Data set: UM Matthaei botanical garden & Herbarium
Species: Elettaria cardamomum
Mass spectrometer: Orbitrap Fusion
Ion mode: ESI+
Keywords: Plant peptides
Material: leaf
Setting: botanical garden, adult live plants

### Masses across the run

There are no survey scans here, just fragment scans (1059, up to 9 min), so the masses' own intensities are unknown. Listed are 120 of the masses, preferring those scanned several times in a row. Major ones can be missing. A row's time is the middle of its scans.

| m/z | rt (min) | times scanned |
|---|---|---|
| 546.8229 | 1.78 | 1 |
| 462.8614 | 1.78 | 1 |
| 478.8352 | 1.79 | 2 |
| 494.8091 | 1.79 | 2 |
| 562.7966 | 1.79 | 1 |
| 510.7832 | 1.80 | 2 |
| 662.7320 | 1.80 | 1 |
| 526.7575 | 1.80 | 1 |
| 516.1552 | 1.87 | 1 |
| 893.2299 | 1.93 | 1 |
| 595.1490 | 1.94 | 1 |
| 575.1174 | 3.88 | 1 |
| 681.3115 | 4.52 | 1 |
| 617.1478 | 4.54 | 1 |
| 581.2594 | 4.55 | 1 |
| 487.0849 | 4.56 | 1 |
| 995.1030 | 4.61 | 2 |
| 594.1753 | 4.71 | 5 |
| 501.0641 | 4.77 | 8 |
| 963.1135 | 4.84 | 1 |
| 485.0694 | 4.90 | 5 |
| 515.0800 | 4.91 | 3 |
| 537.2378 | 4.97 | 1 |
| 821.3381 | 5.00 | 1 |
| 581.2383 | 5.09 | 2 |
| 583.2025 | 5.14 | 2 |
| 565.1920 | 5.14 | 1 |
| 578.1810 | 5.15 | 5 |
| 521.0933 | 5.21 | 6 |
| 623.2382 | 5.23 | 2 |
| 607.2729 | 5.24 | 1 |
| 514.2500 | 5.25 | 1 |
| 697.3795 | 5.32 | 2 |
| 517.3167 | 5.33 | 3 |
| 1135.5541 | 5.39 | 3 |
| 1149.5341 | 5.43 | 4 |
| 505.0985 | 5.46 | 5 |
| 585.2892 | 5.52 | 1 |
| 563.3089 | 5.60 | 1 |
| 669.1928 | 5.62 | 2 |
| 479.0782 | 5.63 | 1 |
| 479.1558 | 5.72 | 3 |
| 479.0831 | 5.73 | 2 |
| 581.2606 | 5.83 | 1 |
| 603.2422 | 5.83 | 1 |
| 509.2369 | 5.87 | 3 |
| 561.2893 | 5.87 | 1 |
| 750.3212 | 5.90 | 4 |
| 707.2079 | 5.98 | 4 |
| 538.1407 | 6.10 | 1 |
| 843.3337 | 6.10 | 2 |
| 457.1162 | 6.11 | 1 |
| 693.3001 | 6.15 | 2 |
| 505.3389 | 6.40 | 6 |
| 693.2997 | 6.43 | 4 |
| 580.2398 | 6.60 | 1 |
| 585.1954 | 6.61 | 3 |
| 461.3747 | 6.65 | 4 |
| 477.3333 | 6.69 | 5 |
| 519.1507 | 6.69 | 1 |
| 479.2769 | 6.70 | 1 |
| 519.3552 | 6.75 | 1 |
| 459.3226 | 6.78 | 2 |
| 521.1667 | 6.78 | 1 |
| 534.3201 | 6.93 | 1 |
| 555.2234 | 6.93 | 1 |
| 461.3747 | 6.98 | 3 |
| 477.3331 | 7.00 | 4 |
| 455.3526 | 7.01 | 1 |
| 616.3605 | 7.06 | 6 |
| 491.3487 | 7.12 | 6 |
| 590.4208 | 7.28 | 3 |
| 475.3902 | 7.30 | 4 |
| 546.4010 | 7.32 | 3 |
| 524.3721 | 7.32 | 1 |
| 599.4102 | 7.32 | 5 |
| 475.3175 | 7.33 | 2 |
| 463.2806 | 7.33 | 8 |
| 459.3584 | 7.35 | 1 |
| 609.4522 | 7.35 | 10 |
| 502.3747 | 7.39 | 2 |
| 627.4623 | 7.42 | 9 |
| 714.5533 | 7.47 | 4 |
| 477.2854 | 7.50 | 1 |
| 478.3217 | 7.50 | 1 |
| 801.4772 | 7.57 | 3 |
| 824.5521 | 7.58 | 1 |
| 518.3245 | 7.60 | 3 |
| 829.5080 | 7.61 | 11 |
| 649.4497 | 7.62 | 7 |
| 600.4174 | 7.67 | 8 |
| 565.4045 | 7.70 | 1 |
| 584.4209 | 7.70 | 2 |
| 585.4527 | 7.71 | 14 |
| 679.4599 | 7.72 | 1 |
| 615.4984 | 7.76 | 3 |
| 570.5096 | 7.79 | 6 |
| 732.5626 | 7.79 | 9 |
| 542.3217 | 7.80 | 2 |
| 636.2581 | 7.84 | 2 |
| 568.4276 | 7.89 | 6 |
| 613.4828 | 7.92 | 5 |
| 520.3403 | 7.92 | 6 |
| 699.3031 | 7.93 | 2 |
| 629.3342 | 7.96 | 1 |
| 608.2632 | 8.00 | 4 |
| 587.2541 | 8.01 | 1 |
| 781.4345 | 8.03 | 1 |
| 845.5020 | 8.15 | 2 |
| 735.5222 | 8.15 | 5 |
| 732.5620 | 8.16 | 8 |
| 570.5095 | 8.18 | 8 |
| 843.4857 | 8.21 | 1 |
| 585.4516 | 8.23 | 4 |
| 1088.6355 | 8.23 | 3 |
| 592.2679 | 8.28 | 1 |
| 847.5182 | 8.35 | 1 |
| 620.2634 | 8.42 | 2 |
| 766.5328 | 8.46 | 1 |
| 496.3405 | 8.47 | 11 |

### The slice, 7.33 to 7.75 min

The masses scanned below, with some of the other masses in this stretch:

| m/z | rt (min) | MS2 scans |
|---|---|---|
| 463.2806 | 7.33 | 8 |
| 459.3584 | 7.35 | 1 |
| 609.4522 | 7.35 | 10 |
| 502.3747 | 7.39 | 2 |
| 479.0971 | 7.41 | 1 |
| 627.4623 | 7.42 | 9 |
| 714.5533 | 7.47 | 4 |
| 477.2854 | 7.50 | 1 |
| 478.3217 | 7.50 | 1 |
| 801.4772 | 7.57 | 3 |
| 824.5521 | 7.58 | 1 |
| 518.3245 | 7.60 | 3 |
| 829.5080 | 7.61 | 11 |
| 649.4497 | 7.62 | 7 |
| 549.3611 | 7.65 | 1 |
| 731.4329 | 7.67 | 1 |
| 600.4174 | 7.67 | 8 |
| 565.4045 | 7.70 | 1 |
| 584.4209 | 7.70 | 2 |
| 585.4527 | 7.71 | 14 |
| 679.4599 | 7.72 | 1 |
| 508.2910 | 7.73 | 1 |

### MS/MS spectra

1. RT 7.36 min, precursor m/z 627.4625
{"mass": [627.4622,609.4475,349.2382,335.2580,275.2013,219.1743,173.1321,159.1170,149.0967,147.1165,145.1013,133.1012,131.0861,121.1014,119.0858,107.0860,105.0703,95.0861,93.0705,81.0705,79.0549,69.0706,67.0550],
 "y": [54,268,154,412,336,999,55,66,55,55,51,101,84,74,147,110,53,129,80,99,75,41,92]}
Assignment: Tentative composition C39H63O6+.
Assigned peaks: m/z 67.0550 C5H7+ | m/z 69.0706 C5H9+ | m/z 79.0549 C6H7+ | m/z 81.0705 C6H9+ | m/z 93.0705 C7H9+ | m/z 95.0861 C7H11+ | m/z 105.0703 C8H9+ | m/z 107.0860 C8H11+ | m/z 119.0858 C9H11+ | m/z 121.1014 C9H13+ | m/z 131.0861 C10H11+ | m/z 133.1012 C10H13+ | m/z 145.1013 C11H13+ | m/z 147.1165 C11H15+ | m/z 149.0967 C10H13O+ | m/z 159.1170 C12H15+ | m/z 173.1321 C13H17+ | m/z 219.1743 C15H23O+ | m/z 275.2013 C18H27O2+ | m/z 335.2580 C21H35O3+ | m/z 349.2382 C21H33O4+ | m/z 627.4622 C39H63O6+ (precursor)

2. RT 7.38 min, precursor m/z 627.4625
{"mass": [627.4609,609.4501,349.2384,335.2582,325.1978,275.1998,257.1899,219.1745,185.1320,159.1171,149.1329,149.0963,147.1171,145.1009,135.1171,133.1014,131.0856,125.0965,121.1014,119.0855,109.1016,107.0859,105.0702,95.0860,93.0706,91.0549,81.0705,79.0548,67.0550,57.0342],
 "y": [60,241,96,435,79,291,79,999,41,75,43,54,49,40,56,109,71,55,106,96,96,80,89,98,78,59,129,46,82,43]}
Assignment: Tentative composition C39H63O6+.
Assigned peaks: m/z 57.0342 C3H5O+ | m/z 67.0550 C5H7+ | m/z 79.0548 C6H7+ | m/z 81.0705 C6H9+ | m/z 91.0549 C7H7+ | m/z 93.0706 C7H9+ | m/z 95.0860 C7H11+ | m/z 105.0702 C8H9+ | m/z 107.0859 C8H11+ | m/z 109.1016 C8H13+ | m/z 119.0855 C9H11+ | m/z 121.1014 C9H13+ | m/z 125.0965 C8H13O+ | m/z 131.0856 C10H11+ | m/z 133.1014 C10H13+ | m/z 135.1171 C10H15+ | m/z 145.1009 C11H13+ | m/z 147.1171 C11H15+ | m/z 149.0963 C10H13O+ | m/z 149.1329 C11H17+ | m/z 159.1171 C12H15+ | m/z 185.1320 C14H17+ | m/z 219.1745 C15H23O+ | m/z 257.1899 C18H25O+ | m/z 275.1998 C18H27O2+ | m/z 335.2582 C21H35O3+ | m/z 349.2384 C21H33O4+ | m/z 609.4501 C39H61O5+ loss of H2O | m/z 627.4609 C39H63O6+ (precursor)

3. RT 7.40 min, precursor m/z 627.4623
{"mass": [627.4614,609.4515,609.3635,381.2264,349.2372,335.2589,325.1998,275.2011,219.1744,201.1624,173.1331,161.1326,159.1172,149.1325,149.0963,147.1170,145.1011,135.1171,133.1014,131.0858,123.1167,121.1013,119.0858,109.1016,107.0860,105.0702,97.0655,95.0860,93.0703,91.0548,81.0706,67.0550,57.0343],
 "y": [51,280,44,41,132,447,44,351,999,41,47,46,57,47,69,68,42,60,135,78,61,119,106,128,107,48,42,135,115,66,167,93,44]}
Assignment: The ion is C39H63O6+.
Assigned peaks: m/z 57.0343 C3H5O+ | m/z 67.0550 C5H7+ | m/z 81.0706 C6H9+ | m/z 91.0548 C7H7+ | m/z 93.0703 C7H9+ | m/z 95.0860 C7H11+ | m/z 97.0655 C6H9O+ | m/z 105.0702 C8H9+ | m/z 107.0860 C8H11+ | m/z 109.1016 C8H13+ | m/z 119.0858 C9H11+ | m/z 121.1013 C9H13+ | m/z 123.1167 C9H15+ | m/z 131.0858 C10H11+ | m/z 133.1014 C10H13+ | m/z 135.1171 C10H15+ | m/z 145.1011 C11H13+ | m/z 147.1170 C11H15+ | m/z 149.0963 C10H13O+ | m/z 149.1325 C11H17+ | m/z 159.1172 C12H15+ | m/z 161.1326 C12H17+ | m/z 173.1331 C13H17+ | m/z 219.1744 C15H23O+ | m/z 275.2011 C18H27O2+ | m/z 325.1998 C18H29O5+ | m/z 335.2589 C21H35O3+ | m/z 349.2372 C21H33O4+ | m/z 381.2264 C21H33O6+ | m/z 609.4515 C39H61O5+ loss of H2O | m/z 627.4614 C39H63O6+ (precursor)

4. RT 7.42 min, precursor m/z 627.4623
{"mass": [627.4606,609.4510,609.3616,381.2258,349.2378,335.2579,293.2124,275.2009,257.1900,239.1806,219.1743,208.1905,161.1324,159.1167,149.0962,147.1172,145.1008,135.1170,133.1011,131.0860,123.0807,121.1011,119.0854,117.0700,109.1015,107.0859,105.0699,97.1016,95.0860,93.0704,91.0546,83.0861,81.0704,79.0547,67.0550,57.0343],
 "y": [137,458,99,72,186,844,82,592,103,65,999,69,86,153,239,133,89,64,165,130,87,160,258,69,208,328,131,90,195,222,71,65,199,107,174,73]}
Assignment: Tentative composition C39H63O6+.
Assigned peaks: m/z 57.0343 C3H5O+ | m/z 67.0550 C5H7+ | m/z 79.0547 C6H7+ | m/z 81.0704 C6H9+ | m/z 83.0861 C6H11+ | m/z 91.0546 C7H7+ | m/z 93.0704 C7H9+ | m/z 95.0860 C7H11+ | m/z 97.1016 C7H13+ | m/z 105.0699 C8H9+ | m/z 107.0859 C8H11+ | m/z 109.1015 C8H13+ | m/z 117.0700 C9H9+ | m/z 119.0854 C9H11+ | m/z 121.1011 C9H13+ | m/z 123.0807 C8H11O+ | m/z 131.0860 C10H11+ | m/z 133.1011 C10H13+ | m/z 135.1170 C10H15+ | m/z 145.1008 C11H13+ | m/z 147.1172 C11H15+ | m/z 149.0962 C10H13O+ | m/z 159.1167 C12H15+ | m/z 161.1324 C12H17+ | m/z 219.1743 C15H23O+ | m/z 239.1806 C18H23+ | m/z 257.1900 C18H25O+ | m/z 275.2009 C18H27O2+ | m/z 293.2124 C18H29O3+ | m/z 335.2579 C21H35O3+ | m/z 349.2378 C21H33O4+ | m/z 381.2258 C21H33O6+ | m/z 609.4510 C39H61O5+ loss of H2O | m/z 627.4606 C39H63O6+ (precursor)

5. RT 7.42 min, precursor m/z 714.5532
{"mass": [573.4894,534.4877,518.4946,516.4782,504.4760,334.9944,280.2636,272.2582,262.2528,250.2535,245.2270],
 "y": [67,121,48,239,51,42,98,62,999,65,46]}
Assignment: A weak lead: HexCer 34:2;O3, C40H75NO9, [M+H]+.
Assigned peaks: m/z 245.2270 C18H29+ | m/z 250.2535 C17H32N+ | m/z 262.2528 C18H32N+ | m/z 272.2582 C16H34NO2+ | m/z 280.2636 C18H34NO+ | m/z 504.4760 C33H62NO2+ | m/z 516.4782 C34H62NO2+ loss of C6H14O7 | m/z 518.4946 C34H64NO2+ loss of C6H12O7 | m/z 534.4877 C34H64NO3+ loss of C6H12O6 | m/z 573.4894 C37H65O4+

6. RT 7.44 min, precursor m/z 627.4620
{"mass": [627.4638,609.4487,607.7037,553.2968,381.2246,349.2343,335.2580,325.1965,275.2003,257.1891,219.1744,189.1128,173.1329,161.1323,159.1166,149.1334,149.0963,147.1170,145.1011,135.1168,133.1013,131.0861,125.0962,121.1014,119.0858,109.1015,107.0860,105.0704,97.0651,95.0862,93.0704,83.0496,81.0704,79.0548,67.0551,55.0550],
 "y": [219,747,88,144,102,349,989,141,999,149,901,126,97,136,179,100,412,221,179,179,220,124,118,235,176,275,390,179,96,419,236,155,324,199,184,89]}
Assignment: Tentative composition C39H63O6+.
Assigned peaks: m/z 55.0550 C4H7+ | m/z 67.0551 C5H7+ | m/z 79.0548 C6H7+ | m/z 81.0704 C6H9+ | m/z 83.0496 C5H7O+ | m/z 93.0704 C7H9+ | m/z 95.0862 C7H11+ | m/z 97.0651 C6H9O+ | m/z 105.0704 C8H9+ | m/z 107.0860 C8H11+ | m/z 109.1015 C8H13+ | m/z 119.0858 C9H11+ | m/z 121.1014 C9H13+ | m/z 125.0962 C8H13O+ | m/z 131.0861 C10H11+ | m/z 133.1013 C10H13+ | m/z 135.1168 C10H15+ | m/z 145.1011 C11H13+ | m/z 147.1170 C11H15+ | m/z 149.0963 C10H13O+ | m/z 149.1334 C11H17+ | m/z 159.1166 C12H15+ | m/z 161.1323 C12H17+ | m/z 173.1329 C13H17+ | m/z 189.1128 C9H17O4+ | m/z 219.1744 C15H23O+ | m/z 257.1891 C18H25O+ | m/z 275.2003 C18H27O2+ | m/z 325.1965 C25H25+ | m/z 335.2580 C21H35O3+ | m/z 627.4638 C39H63O6+ (precursor)

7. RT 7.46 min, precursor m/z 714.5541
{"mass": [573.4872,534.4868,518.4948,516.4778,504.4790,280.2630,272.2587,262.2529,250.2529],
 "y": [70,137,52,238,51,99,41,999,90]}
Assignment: A weak lead: HexCer 34:2;O3, C40H75NO9, [M+H]+.
Assigned peaks: m/z 250.2529 C17H32N+ | m/z 262.2529 C18H32N+ | m/z 272.2587 C16H34NO2+ | m/z 280.2630 C18H34NO+ | m/z 504.4790 C33H62NO2+ | m/z 516.4778 C34H62NO2+ loss of C6H14O7 | m/z 518.4948 C34H64NO2+ loss of C6H12O7 | m/z 534.4868 C34H64NO3+ loss of C6H12O6 | m/z 573.4872 C37H65O4+

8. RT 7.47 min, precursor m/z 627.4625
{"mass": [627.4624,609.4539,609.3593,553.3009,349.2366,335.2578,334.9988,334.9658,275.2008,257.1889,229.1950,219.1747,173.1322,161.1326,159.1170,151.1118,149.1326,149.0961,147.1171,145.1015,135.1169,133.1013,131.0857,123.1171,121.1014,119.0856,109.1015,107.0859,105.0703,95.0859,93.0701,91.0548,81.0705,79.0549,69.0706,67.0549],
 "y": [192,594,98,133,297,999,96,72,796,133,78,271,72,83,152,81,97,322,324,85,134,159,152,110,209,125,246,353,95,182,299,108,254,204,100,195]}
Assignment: Tentative composition C39H63O6+.
Assigned peaks: m/z 67.0549 C5H7+ | m/z 69.0706 C5H9+ | m/z 79.0549 C6H7+ | m/z 81.0705 C6H9+ | m/z 91.0548 C7H7+ | m/z 93.0701 C7H9+ | m/z 95.0859 C7H11+ | m/z 105.0703 C8H9+ | m/z 107.0859 C8H11+ | m/z 109.1015 C8H13+ | m/z 119.0856 C9H11+ | m/z 121.1014 C9H13+ | m/z 123.1171 C9H15+ | m/z 131.0857 C10H11+ | m/z 133.1013 C10H13+ | m/z 135.1169 C10H15+ | m/z 145.1015 C11H13+ | m/z 147.1171 C11H15+ | m/z 149.0961 C10H13O+ | m/z 149.1326 C11H17+ | m/z 151.1118 C10H15O+ | m/z 159.1170 C12H15+ | m/z 161.1326 C12H17+ | m/z 173.1322 C13H17+ | m/z 219.1747 C15H23O+ | m/z 229.1950 C17H25+ | m/z 257.1889 C18H25O+ | m/z 275.2008 C18H27O2+ | m/z 335.2578 C21H35O3+ | m/z 349.2366 C21H33O4+ | m/z 609.4539 C39H61O5+ loss of H2O | m/z 627.4624 C39H63O6+ (precursor)

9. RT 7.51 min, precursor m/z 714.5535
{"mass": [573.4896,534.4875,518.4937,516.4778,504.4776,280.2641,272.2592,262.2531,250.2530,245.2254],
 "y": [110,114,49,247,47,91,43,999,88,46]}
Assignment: A weak lead: HexCer 34:2;O3, C40H75NO9, [M+H]+.
Assigned peaks: m/z 245.2254 C18H29+ | m/z 250.2530 C17H32N+ | m/z 262.2531 C18H32N+ | m/z 272.2592 C16H34NO2+ | m/z 280.2641 C18H34NO+ | m/z 504.4776 C33H62NO2+ | m/z 516.4778 C34H62NO2+ loss of C6H14O7 | m/z 518.4937 C34H64NO2+ loss of C6H12O7 | m/z 534.4875 C34H64NO3+ loss of C6H12O6 | m/z 573.4896 C37H65O4+

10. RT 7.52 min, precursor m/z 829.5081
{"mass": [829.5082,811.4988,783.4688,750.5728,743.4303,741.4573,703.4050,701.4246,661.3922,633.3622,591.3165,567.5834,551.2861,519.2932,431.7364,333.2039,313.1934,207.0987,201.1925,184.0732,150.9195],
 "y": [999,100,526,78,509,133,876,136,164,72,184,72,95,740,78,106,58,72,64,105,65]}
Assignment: Precursor loses H2O to 811.4988, C2H6O to 783.4688.

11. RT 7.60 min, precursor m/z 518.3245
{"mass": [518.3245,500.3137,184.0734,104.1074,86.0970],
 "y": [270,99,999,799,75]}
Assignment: [M+H]+ of LPC 18:3, C26H48NO7P (rule-based lipid annotation).
Assigned peaks: m/z 86.0970 C5H12N+ | m/z 104.1074 C5H14NO+ | m/z 184.0734 C5H15NO4P+ | m/z 500.3137 C26H47NO6P+ loss of H2O | m/z 518.3245 C26H49NO7P+ (precursor)

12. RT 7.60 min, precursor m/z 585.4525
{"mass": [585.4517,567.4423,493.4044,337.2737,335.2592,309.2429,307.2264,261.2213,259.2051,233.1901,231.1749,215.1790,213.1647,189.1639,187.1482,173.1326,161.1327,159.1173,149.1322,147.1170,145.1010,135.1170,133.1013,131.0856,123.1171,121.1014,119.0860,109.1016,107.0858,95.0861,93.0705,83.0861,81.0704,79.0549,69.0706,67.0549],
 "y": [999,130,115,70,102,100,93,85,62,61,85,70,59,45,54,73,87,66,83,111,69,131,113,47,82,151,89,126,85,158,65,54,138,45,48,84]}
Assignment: The ion is C37H61O5+.
Assigned peaks: m/z 67.0549 C5H7+ | m/z 69.0706 C5H9+ | m/z 79.0549 C6H7+ | m/z 81.0704 C6H9+ | m/z 83.0861 C6H11+ | m/z 93.0705 C7H9+ | m/z 95.0861 C7H11+ | m/z 107.0858 C8H11+ | m/z 109.1016 C8H13+ | m/z 119.0860 C9H11+ | m/z 121.1014 C9H13+ | m/z 123.1171 C9H15+ | m/z 131.0856 C10H11+ | m/z 133.1013 C10H13+ | m/z 135.1170 C10H15+ | m/z 145.1010 C11H13+ | m/z 147.1170 C11H15+ | m/z 149.1322 C11H17+ | m/z 159.1173 C12H15+ | m/z 161.1327 C12H17+ | m/z 173.1326 C13H17+ | m/z 187.1482 C14H19+ | m/z 189.1639 C14H21+ | m/z 213.1647 C16H21+ | m/z 215.1790 C16H23+ | m/z 231.1749 C16H23O+ | m/z 233.1901 C16H25O+ | m/z 259.2051 C18H27O+ | m/z 261.2213 C18H29O+ | m/z 307.2264 C19H31O3+ | m/z 309.2429 C19H33O3+ | m/z 335.2592 C21H35O3+ | m/z 337.2737 C21H37O3+ | m/z 493.4044 C34H53O2+ loss of C3H8O3 | m/z 567.4423 C37H59O4+ loss of H2O | m/z 585.4517 C37H61O5+ (precursor)

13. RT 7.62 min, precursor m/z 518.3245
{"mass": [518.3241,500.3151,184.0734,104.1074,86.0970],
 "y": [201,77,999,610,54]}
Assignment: Level 3: LPC 18:3 | C26H48NO7P | [M+H]+.
Assigned peaks: m/z 86.0970 C5H12N+ | m/z 104.1074 C5H14NO+ | m/z 184.0734 C5H15NO4P+ | m/z 500.3151 C26H47NO6P+ loss of H2O | m/z 518.3241 C26H49NO7P+ (precursor)

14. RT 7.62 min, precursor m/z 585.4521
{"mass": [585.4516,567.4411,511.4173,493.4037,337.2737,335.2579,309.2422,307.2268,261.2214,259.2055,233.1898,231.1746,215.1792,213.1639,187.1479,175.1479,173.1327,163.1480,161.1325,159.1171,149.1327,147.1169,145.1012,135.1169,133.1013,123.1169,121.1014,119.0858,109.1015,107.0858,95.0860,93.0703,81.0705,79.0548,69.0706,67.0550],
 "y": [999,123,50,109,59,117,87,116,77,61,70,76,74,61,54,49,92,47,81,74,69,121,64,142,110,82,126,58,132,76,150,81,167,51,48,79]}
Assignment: The ion is C37H61O5+.
Assigned peaks: m/z 67.0550 C5H7+ | m/z 69.0706 C5H9+ | m/z 79.0548 C6H7+ | m/z 81.0705 C6H9+ | m/z 93.0703 C7H9+ | m/z 95.0860 C7H11+ | m/z 107.0858 C8H11+ | m/z 109.1015 C8H13+ | m/z 119.0858 C9H11+ | m/z 121.1014 C9H13+ | m/z 123.1169 C9H15+ | m/z 133.1013 C10H13+ | m/z 135.1169 C10H15+ | m/z 145.1012 C11H13+ | m/z 147.1169 C11H15+ | m/z 149.1327 C11H17+ | m/z 159.1171 C12H15+ | m/z 161.1325 C12H17+ | m/z 163.1480 C12H19+ | m/z 173.1327 C13H17+ | m/z 175.1479 C13H19+ | m/z 187.1479 C14H19+ | m/z 213.1639 C16H21+ | m/z 215.1792 C16H23+ | m/z 231.1746 C16H23O+ | m/z 233.1898 C16H25O+ | m/z 259.2055 C18H27O+ | m/z 261.2214 C18H29O+ | m/z 307.2268 C19H31O3+ | m/z 309.2422 C19H33O3+ | m/z 335.2579 C21H35O3+ | m/z 337.2737 C21H37O3+ | m/z 493.4037 C34H53O2+ loss of C3H8O3 | m/z 511.4173 C34H55O3+ loss of C3H6O2 | m/z 567.4411 C37H59O4+ loss of H2O | m/z 585.4516 C37H61O5+ (precursor)

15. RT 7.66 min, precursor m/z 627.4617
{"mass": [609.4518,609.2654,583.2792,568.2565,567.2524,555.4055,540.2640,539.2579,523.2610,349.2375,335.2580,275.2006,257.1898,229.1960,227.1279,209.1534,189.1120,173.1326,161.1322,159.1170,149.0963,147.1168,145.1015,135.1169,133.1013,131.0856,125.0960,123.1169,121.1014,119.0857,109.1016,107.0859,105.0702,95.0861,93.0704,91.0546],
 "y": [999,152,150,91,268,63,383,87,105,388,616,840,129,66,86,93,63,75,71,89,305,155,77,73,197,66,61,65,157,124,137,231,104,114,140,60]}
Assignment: Tentative composition C39H63O6+.
Assigned peaks: m/z 91.0546 C7H7+ | m/z 93.0704 C7H9+ | m/z 95.0861 C7H11+ | m/z 105.0702 C8H9+ | m/z 107.0859 C8H11+ | m/z 109.1016 C8H13+ | m/z 119.0857 C9H11+ | m/z 121.1014 C9H13+ | m/z 123.1169 C9H15+ | m/z 125.0960 C8H13O+ | m/z 131.0856 C10H11+ | m/z 133.1013 C10H13+ | m/z 135.1169 C10H15+ | m/z 145.1015 C11H13+ | m/z 147.1168 C11H15+ | m/z 149.0963 C10H13O+ | m/z 159.1170 C12H15+ | m/z 161.1322 C12H17+ | m/z 173.1326 C13H17+ | m/z 189.1120 C9H17O4+ | m/z 209.1534 C13H21O2+ | m/z 227.1279 C12H19O4+ | m/z 229.1960 C17H25+ | m/z 257.1898 C18H25O+ | m/z 275.2006 C18H27O2+ | m/z 335.2580 C21H35O3+ | m/z 349.2375 C21H33O4+ | m/z 555.4055 C35H55O5+ loss of C4H8O | m/z 609.4518 C39H61O5+ loss of H2O

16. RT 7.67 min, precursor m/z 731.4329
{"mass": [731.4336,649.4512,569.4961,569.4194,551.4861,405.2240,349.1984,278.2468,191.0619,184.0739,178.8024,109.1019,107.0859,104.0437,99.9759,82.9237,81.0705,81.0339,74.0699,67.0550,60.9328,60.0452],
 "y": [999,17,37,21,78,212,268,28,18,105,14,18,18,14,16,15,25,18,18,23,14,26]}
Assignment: Fragments with one fitting formula: 109.1019 C8H13+, 107.0859 C8H11+, 81.0705 C6H9+, 81.0339 C5H5O+, 67.0550 C5H7+, 60.0452 C2H6NO+.

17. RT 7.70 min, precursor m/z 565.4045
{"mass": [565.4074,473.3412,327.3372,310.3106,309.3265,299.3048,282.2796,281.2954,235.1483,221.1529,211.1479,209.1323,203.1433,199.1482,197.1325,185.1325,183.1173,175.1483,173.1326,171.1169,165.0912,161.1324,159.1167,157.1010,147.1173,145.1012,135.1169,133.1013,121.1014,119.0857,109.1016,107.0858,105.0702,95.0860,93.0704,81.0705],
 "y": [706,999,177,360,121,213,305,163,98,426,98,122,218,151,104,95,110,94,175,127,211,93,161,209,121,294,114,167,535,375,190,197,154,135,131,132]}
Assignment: The ion is C40H53O2+.
Assigned peaks: m/z 81.0705 C6H9+ | m/z 93.0704 C7H9+ | m/z 95.0860 C7H11+ | m/z 105.0702 C8H9+ | m/z 107.0858 C8H11+ | m/z 109.1016 C8H13+ | m/z 119.0857 C9H11+ | m/z 121.1014 C9H13+ | m/z 133.1013 C10H13+ | m/z 135.1169 C10H15+ | m/z 145.1012 C11H13+ | m/z 147.1173 C11H15+ | m/z 157.1010 C12H13+ | m/z 159.1167 C12H15+ | m/z 161.1324 C12H17+ | m/z 165.0912 C10H13O2+ | m/z 171.1169 C13H15+ | m/z 173.1326 C13H17+ | m/z 175.1483 C13H19+ | m/z 183.1173 C14H15+ | m/z 185.1325 C14H17+ | m/z 197.1325 C15H17+ | m/z 199.1482 C15H19+ | m/z 203.1433 C14H19O+ | m/z 209.1323 C16H17+ | m/z 211.1479 C16H19+ | m/z 221.1529 C14H21O2+ | m/z 235.1483 C18H19+ | m/z 473.3412 C33H45O2+ loss of C7H8 | m/z 565.4074 C40H53O2+ (precursor)
Possible structures for C40H52O2 [M+H]+ (probability): Alloxanthin, CC(C#CC1=C(C)CC(O)CC1(C)C)=CC=CC(C)=CC=CC=C(C)C=CC=C(C)C#CC1=C(C)CC(O)CC1(C)C (0.07) | CC(C#CC1=C(C)C=CCC1(C)C)=CC=CC(C)=CC=CC=C(C)C=CC=C(C)C=CC12OC(CC1(C)C)CC2(C)O (in silico) (0.03) | not listed (0.90)

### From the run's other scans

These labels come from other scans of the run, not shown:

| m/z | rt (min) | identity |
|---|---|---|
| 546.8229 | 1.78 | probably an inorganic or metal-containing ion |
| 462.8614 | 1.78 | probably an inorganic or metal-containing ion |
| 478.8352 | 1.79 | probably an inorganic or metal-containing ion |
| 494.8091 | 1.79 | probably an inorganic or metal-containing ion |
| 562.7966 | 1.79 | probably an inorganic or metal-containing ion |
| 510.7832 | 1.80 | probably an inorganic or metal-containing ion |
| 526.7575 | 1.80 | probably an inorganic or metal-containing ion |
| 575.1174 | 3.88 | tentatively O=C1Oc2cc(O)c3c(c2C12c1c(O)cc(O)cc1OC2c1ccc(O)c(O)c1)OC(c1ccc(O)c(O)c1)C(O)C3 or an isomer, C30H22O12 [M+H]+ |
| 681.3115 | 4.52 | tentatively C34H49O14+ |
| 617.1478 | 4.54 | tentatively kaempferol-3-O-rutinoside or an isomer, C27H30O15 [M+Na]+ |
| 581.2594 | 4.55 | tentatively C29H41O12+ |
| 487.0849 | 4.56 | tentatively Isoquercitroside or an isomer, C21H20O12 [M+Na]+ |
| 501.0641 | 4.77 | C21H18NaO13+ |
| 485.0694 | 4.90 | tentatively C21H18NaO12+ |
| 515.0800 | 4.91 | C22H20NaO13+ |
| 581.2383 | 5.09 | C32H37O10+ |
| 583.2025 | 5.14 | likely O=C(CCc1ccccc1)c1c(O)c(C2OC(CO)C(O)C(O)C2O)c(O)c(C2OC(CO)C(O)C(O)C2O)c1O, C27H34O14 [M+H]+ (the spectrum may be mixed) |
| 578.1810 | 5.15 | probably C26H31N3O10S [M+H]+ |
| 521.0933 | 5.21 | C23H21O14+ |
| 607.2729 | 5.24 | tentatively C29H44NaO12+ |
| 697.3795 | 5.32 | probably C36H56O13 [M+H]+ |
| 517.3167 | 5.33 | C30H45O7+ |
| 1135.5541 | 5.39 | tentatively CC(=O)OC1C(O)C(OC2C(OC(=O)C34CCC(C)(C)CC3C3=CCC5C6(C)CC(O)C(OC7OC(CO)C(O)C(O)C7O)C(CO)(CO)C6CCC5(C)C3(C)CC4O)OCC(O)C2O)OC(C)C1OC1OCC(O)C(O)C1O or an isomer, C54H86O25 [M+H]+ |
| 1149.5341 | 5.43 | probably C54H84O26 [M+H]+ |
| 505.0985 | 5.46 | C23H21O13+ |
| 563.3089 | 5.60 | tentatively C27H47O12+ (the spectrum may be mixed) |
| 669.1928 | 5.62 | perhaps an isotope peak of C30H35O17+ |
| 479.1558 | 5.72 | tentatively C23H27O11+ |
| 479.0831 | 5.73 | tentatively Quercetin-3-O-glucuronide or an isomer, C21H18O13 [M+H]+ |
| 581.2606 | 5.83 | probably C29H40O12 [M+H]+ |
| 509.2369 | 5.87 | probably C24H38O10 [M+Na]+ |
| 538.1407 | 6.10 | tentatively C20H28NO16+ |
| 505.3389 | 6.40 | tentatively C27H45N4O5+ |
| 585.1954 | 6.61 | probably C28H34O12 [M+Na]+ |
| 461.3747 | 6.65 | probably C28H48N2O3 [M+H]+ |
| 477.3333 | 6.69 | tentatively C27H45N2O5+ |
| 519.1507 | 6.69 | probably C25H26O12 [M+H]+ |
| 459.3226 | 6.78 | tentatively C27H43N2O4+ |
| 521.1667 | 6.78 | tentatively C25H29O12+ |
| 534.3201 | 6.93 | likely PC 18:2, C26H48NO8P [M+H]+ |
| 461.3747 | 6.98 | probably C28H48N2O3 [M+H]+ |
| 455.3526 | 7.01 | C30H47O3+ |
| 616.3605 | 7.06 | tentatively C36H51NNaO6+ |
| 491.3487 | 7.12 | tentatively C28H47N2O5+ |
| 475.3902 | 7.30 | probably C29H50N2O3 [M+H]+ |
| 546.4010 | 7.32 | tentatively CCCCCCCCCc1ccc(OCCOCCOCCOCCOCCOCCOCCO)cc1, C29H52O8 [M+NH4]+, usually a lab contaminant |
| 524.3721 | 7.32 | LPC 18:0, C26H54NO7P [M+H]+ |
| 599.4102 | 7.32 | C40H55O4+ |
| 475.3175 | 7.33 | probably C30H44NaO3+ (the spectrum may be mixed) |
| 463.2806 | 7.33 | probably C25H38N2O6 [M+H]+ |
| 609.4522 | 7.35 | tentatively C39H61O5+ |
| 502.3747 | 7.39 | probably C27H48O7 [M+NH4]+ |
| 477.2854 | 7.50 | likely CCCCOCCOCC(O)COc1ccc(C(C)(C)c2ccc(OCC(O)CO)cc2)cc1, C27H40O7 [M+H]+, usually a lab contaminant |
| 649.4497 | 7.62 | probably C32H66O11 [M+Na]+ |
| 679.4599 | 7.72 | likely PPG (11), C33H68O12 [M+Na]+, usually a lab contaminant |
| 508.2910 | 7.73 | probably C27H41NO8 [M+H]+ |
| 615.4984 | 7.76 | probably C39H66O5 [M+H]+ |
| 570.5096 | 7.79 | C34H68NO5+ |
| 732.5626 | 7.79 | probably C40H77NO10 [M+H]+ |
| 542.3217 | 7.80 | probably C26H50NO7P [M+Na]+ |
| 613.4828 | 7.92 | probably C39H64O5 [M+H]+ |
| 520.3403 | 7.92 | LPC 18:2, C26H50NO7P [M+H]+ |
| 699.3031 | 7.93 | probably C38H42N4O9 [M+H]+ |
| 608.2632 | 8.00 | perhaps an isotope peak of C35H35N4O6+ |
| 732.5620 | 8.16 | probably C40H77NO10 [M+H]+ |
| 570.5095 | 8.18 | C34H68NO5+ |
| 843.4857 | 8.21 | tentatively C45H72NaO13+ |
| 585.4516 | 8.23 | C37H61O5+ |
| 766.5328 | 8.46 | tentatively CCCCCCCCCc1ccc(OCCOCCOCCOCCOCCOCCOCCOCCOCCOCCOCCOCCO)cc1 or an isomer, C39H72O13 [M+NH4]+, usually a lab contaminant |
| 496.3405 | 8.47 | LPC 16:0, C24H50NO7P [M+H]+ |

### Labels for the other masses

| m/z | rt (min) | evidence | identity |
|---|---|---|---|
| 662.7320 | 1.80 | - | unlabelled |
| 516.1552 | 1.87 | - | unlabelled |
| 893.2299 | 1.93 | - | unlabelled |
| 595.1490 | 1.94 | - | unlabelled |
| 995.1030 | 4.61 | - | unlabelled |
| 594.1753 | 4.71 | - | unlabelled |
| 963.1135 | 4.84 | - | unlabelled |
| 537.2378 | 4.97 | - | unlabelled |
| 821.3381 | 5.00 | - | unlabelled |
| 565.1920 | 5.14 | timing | probably [M+H-H2O]+ of the molecule that gives 583.2025 (C27H34O14) |
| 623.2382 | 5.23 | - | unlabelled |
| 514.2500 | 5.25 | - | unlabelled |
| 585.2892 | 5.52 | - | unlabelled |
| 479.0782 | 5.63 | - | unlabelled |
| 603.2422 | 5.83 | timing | probably [M+Na]+ of the molecule that gives 581.2606 (C29H40O12) |
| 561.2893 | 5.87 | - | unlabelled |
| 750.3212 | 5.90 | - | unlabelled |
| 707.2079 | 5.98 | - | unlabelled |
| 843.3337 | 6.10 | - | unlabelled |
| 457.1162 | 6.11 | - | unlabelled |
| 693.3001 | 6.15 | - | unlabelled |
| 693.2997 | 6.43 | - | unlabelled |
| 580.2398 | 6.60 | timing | probably [M+NH4]+ of the molecule that gives 585.1954 (C28H34O12) |
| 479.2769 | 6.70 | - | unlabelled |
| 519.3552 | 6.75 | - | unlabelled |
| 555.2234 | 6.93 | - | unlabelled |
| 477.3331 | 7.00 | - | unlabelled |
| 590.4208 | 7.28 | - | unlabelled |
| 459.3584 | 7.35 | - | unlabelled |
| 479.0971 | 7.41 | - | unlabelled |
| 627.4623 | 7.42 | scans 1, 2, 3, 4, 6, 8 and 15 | tentatively C39H63O6+ |
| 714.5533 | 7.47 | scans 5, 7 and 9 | tentatively HexCer 34:2;O3, C40H75NO9 [M+H]+ |
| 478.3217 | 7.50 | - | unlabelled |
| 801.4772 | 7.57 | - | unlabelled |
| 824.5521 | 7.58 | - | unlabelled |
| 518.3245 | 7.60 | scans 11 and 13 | LPC 18:3, C26H48NO7P [M+H]+ |
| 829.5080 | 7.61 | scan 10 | unlabelled |
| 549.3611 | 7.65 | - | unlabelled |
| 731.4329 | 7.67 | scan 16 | unlabelled |
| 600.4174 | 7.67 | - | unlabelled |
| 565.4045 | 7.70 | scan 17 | C40H53O2+ |
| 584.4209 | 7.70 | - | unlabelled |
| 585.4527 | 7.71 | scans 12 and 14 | C37H61O5+ |
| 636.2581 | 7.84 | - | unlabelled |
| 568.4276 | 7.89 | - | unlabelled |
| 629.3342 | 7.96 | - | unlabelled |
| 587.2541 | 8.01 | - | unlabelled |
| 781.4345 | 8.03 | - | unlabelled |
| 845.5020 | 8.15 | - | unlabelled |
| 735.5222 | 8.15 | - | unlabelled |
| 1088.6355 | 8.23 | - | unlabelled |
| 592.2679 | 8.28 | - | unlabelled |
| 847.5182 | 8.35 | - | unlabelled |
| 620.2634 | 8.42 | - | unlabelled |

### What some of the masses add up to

- At 5.14 min, 2 masses probably come from one molecule, likely O=C(CCc1ccccc1)c1c(O)c(C2OC(CO)C(O)C(O)C2O)c(O)c(C2OC(CO)C(O)C(O)C2O)c1O (C27H34O14): 583.2025 [M+H]+ and 565.1920 [M+H-H2O]+.
- At 5.83 min, 2 masses probably come from one molecule, C29H40O12: 581.2606 [M+H]+ and 603.2422 [M+Na]+.
- At 6.61 min, 2 masses probably come from one molecule, C28H34O12: 585.1954 [M+Na]+ and 580.2398 [M+NH4]+.